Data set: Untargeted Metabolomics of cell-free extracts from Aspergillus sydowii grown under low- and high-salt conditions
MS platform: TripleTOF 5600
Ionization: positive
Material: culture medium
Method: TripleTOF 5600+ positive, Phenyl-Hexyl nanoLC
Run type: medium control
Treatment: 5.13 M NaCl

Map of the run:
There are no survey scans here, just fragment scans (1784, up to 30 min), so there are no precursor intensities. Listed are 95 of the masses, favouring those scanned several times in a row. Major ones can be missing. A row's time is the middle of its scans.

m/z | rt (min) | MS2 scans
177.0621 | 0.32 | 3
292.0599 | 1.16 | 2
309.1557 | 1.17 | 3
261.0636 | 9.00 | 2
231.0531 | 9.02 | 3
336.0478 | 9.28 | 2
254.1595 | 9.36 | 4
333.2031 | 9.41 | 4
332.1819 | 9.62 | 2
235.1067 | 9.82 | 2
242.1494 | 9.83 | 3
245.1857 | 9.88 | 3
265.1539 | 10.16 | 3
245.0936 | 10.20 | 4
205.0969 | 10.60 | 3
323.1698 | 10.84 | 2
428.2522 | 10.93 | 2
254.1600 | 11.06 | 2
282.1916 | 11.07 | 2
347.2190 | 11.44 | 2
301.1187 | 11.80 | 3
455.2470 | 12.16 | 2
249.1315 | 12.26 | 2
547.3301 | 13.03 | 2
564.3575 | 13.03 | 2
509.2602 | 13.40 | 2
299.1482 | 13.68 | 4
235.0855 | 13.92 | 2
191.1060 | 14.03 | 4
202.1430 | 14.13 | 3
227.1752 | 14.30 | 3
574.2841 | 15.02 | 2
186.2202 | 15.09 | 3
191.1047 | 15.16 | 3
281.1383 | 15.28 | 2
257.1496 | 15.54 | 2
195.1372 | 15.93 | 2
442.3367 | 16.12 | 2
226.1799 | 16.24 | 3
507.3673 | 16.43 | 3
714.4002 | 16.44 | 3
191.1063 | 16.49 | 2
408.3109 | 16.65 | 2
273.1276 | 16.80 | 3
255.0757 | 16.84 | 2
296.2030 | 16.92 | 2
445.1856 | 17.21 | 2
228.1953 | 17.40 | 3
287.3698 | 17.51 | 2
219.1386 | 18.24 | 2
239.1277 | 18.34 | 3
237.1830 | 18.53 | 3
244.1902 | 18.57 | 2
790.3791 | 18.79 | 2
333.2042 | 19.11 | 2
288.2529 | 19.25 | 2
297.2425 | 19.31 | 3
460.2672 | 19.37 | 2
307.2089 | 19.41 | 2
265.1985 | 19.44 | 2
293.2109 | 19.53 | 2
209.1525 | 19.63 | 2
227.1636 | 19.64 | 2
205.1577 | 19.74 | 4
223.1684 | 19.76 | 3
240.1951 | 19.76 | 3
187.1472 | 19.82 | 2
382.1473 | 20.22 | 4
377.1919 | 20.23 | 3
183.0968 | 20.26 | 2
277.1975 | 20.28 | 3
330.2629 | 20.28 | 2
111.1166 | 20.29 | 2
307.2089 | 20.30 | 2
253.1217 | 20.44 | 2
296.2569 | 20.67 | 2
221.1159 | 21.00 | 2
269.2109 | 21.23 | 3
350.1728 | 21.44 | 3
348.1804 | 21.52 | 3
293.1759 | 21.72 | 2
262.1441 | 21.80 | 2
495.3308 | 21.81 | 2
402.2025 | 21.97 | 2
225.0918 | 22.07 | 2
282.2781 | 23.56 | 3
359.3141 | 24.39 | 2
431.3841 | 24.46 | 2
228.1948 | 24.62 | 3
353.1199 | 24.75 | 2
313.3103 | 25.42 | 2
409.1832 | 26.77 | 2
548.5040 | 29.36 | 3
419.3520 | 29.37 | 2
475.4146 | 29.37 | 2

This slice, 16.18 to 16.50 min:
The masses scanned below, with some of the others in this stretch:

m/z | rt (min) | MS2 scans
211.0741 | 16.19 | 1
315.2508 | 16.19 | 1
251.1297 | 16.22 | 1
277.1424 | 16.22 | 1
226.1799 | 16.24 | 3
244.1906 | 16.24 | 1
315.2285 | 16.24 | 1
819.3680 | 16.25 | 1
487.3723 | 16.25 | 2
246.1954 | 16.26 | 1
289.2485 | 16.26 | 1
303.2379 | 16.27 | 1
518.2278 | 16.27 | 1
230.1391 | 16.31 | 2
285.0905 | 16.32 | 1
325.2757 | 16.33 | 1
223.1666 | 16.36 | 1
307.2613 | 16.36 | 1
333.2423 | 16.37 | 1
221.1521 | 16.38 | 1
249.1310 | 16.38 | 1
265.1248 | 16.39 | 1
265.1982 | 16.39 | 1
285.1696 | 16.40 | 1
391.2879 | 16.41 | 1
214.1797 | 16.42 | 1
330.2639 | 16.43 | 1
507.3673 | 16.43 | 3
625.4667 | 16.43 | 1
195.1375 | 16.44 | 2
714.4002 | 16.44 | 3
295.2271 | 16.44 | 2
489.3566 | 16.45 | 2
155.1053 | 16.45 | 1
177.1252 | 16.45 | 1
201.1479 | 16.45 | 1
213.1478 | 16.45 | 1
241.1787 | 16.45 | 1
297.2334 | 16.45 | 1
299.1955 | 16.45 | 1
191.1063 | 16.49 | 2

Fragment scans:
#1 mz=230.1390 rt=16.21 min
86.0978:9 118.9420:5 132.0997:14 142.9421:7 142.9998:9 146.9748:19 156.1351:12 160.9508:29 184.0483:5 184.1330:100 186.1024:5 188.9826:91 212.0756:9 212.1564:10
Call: Losses from the precursor: CH2O2 to 184.1330. Fragments with one fitting formula: 86.0978 C5H12N+. Formula: undetermined. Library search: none.

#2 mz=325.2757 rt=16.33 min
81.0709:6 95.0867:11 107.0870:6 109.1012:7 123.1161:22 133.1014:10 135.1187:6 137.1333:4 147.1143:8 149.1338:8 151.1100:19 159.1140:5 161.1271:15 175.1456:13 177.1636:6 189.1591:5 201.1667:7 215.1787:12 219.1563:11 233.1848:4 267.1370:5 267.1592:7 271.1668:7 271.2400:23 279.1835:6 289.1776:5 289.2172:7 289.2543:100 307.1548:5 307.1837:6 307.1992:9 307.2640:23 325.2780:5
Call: Ion C20H37O3+, likely [M+H]+ of C20H36O3; structure open.
Peaks: 81.0709: C6H9+; 95.0867: C7H11+; 107.0870: C8H11+; 109.1012: C8H13+; 123.1161: C9H15+; 133.1014: C10H13+; 137.1333: C10H17+; 149.1338: C11H17+; 177.1636: C13H21+; 271.2400: C20H31+; 289.2543: C20H33O+; 307.2640: C20H35O2+

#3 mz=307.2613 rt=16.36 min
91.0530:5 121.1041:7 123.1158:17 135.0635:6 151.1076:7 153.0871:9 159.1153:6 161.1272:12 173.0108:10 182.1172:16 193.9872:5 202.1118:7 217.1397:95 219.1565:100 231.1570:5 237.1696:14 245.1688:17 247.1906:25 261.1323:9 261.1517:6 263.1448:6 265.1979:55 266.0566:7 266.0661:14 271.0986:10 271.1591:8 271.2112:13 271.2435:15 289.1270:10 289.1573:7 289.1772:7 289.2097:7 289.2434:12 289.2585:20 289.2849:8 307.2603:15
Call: Ion formula probably C20H35O2+. A better scan would help confirm this.

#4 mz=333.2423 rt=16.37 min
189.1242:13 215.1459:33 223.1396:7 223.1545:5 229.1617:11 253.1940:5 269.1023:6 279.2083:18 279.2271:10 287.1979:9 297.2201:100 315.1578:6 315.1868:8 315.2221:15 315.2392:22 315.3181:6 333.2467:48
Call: Ion formula C21H33O3+; adduct and structure open.
Peaks: 253.1940: C19H25+; 279.2083: C21H27+; 287.1979: C19H27O2+; 297.2201: C21H29O+
Candidates, with the chance of each: Tetrahydrocorticosterone, CC12CC(O)C3C(CCC4CC(O)CCC43C)C1CCC2C(=O)CO as [M+H-H2O]+: 0.19; CC(=O)C1CCC2C3CC=C4CC(O)CCC4(C)C3CC(O)C12C as [M+H]+: 0.09; CC1OC2C(=O)C3C(CCC4CC(O)CCC43C)C3CCC1C23C as [M+H]+: 0.05; other: 0.67

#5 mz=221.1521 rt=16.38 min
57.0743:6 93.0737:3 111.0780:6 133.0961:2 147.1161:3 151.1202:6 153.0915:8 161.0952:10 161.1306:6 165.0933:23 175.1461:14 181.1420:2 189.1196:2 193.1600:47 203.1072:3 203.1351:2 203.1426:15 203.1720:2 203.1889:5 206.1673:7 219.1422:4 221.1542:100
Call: Ion formula probably C14H21O2+. A better scan would help confirm this.
Peaks: 147.1161: C11H15+; 153.0915: C9H13O2+; 161.0952: C11H13O+; 193.1600: C13H21O+; 203.1426: C14H19O+; 221.1542: C14H21O2+ (precursor)

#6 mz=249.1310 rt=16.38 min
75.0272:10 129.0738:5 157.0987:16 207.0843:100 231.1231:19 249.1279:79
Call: Losses from the precursor: C3H6 to 207.0843. Candidate ion formulas, none certain: C11H21O6+ 0.64; C15H21OS+ 0.32. Top candidate: [M+H]+ of C11H20O6. Assuming C11H21O6+: peaks explained: 231.1231 C11H19O5+, 207.0843 C8H15O6+. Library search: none.

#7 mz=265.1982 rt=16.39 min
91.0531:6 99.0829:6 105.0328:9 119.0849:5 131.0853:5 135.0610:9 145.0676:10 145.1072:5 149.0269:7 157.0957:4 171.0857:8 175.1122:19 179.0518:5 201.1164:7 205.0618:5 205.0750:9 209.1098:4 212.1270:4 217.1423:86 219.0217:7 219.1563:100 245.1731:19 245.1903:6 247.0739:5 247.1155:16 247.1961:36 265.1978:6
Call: Losses from the precursor: C2H6O to 219.1563. Fragments with one fitting formula: 145.1072 C5H13N4O+. Formula: undetermined. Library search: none.

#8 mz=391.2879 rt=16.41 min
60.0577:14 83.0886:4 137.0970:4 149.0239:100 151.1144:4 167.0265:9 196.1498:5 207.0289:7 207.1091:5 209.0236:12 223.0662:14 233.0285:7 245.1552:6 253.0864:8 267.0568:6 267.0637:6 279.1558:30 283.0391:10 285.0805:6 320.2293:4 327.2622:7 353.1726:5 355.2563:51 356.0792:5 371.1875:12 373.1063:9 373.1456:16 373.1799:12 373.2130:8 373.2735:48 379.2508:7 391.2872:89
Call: Ion formula probably C21H43O4S+.

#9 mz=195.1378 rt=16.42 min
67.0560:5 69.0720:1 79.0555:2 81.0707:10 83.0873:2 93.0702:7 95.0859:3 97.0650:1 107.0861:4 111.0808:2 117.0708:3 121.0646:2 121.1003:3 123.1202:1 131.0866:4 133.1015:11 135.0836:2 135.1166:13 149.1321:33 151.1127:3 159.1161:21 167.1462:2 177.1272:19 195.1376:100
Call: Ion formula C12H19O2+; adduct and structure open.
Peaks: 79.0555: C6H7+; 81.0707: C6H9+; 93.0702: C7H9+; 95.0859: C7H11+; 97.0650: C6H9O+; 107.0861: C8H11+; 111.0808: C7H11O+; 117.0708: C9H9+; 121.0646: C8H9O+; 121.1003: C9H13+; 131.0866: C10H11+; 133.1015: C10H13+; 135.1166: C10H15+; 149.1321: C11H17+; 151.1127: C10H15O+; 159.1161: C12H15+; 177.1272: C12H17O+; 195.1376: C12H19O2+ (precursor)

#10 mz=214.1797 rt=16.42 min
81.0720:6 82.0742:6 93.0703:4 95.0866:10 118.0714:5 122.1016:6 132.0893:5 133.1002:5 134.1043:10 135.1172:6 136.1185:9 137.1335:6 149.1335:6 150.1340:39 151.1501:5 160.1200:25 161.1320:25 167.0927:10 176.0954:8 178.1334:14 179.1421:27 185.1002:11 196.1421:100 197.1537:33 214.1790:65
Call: Ion formula probably C12H24NO2+. Much of the strong signal is not assigned to this ion.

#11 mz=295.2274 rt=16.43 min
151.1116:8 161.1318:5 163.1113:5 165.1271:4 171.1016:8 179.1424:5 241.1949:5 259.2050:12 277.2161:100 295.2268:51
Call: Ion formula C18H31O3+; adduct and structure open. Likely class: Fatty Acyls.
Peaks: 151.1116: C10H15O+; 161.1318: C12H17+; 163.1113: C11H15O+; 165.1271: C11H17O+; 171.1016: C9H15O3+; 179.1424: C12H19O+; 241.1949: C18H25+; 259.2050: C18H27O+; 277.2161: C18H29O2+; 295.2268: C18H31O3+ (precursor)

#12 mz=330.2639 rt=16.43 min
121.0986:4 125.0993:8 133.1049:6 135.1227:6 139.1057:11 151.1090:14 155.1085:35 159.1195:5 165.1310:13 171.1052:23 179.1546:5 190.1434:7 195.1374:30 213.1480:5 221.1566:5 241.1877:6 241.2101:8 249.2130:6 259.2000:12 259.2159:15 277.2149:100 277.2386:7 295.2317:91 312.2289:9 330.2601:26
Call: Ion C18H36NO4+, likely [M+H]+ of C18H35NO4; structure open.

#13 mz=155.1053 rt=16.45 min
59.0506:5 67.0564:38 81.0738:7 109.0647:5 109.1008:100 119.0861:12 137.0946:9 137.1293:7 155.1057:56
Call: Ion C9H15O2+, likely [M+H]+ of C9H14O2; structure open.
Peaks: 59.0506: C3H7O+; 109.0647: C7H9O+; 109.1008: C8H13+; 119.0861: C9H11+; 137.0946: C9H13O+; 155.1057: C9H15O2+ (precursor)

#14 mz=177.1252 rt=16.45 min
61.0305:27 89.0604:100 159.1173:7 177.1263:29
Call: Fragments with one fitting formula: 89.0604 C4H9O2+. Often a marker: 89.0604 (polyethylene glycol unit); isomers are possible. Formula: undetermined. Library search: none.

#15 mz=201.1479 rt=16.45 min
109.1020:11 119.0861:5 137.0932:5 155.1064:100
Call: Ion C11H21O3+, likely [M+H]+ of C11H20O3; structure open.
Peaks: 109.1020: C8H13+; 119.0861: C9H11+; 155.1064: C9H15O2+

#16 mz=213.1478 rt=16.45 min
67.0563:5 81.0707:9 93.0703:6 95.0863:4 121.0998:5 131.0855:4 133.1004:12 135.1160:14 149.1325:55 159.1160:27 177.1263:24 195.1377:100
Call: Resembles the [M+H]+ spectrum of Loliolide (CC1(C)CC(O)CC2(C)OC(=O)C=C12, m/z 197.1172); the precursor differs by +CH4. Likely C12H20O3, observed as [M+H]+. Treat the relationship as a lead only.
Peaks: 81.0707: C6H9+; 93.0703: C7H9+; 95.0863: C7H11+; 121.0998: C9H13+; 131.0855: C10H11+; 133.1004: C10H13+; 135.1160: C10H15+; 149.1325: C11H17+; 159.1160: C12H15+; 177.1263: C12H17O+; 195.1377: C12H19O2+

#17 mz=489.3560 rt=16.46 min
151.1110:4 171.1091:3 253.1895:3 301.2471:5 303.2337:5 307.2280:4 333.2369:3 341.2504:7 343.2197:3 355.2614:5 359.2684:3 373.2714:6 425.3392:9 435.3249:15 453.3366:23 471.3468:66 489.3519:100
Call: Ion formula C30H49O5+; adduct and structure open.
Peaks: 151.1110: C10H15O+; 303.2337: C20H31O2+; 307.2280: C19H31O3+; 341.2504: C23H33O2+; 355.2614: C24H35O2+; 373.2714: C24H37O3+; 425.3392: C29H45O2+; 435.3249: C30H43O2+; 453.3366: C30H45O3+; 471.3468: C30H47O4+; 489.3519: C30H49O5+ (precursor)

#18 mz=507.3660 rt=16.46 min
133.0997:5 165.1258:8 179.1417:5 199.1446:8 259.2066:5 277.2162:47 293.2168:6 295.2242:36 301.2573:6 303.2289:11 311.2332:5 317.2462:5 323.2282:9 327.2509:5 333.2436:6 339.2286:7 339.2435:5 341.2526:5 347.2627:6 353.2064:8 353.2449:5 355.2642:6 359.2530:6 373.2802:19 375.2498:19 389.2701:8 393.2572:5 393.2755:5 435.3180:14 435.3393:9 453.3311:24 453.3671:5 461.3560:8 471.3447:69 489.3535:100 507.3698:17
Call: Ion formula probably C30H51O6+.
Peaks: 133.0997: C10H13+; 165.1258: C11H17O+; 179.1417: C12H19O+; 259.2066: C18H27O+; 277.2162: C18H29O2+; 295.2242: C18H31O3+; 303.2289: C20H31O2+; 317.2462: C21H33O2+; 327.2509: C19H35O4+; 333.2436: C21H33O3+; 375.2498: C23H35O4+; 389.2701: C24H37O4+; 393.2755: C27H37O2+; 471.3447: C30H47O4+; 489.3535: C30H49O5+; 507.3698: C30H51O6+ (precursor)

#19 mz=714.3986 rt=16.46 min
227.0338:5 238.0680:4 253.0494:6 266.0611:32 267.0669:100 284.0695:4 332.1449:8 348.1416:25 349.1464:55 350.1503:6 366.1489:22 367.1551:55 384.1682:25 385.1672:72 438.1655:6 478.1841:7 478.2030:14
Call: Candidate ion formulas, none certain: C43H56NO8+ 0.10. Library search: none.

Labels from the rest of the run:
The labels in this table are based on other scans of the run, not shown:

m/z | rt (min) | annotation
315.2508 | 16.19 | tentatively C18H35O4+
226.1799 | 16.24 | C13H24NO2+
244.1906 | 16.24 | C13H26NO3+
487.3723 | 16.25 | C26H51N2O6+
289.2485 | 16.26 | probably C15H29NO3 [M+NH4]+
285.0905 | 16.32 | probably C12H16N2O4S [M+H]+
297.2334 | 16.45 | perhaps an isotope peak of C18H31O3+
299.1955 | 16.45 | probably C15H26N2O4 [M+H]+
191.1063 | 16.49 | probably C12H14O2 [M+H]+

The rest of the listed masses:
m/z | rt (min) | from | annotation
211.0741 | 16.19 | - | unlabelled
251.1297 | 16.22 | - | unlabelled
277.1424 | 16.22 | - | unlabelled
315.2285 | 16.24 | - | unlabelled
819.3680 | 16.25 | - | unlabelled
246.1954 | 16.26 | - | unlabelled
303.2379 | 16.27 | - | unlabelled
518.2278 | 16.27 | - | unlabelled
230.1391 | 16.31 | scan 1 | unlabelled
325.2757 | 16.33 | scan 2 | probably C20H36O3 [M+H]+
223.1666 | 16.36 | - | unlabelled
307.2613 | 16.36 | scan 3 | tentatively C20H35O2+
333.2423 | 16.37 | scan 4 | C21H33O3+
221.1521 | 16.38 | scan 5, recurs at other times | tentatively C14H21O2+ (perhaps background, or a peak's tail)
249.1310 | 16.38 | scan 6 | unlabelled
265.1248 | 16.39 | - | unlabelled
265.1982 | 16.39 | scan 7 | unlabelled
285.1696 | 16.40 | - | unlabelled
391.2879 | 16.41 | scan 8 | tentatively C21H43O4S+
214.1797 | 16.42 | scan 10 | tentatively C12H24NO2+ (the spectrum may be mixed)
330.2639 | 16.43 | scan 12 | probably C18H35NO4 [M+H]+
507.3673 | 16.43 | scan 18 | tentatively C30H51O6+
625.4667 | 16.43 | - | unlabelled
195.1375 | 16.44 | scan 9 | C12H19O2+
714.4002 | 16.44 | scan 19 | unlabelled
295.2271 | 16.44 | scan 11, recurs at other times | C18H31O3+ (perhaps background, or a peak's tail)
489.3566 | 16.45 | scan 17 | C30H49O5+
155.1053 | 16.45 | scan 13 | probably C9H14O2 [M+H]+
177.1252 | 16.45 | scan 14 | unlabelled
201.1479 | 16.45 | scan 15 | probably C11H20O3 [M+H]+
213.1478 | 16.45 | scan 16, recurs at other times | probably C12H20O3 [M+H]+ (perhaps background, or a peak's tail)
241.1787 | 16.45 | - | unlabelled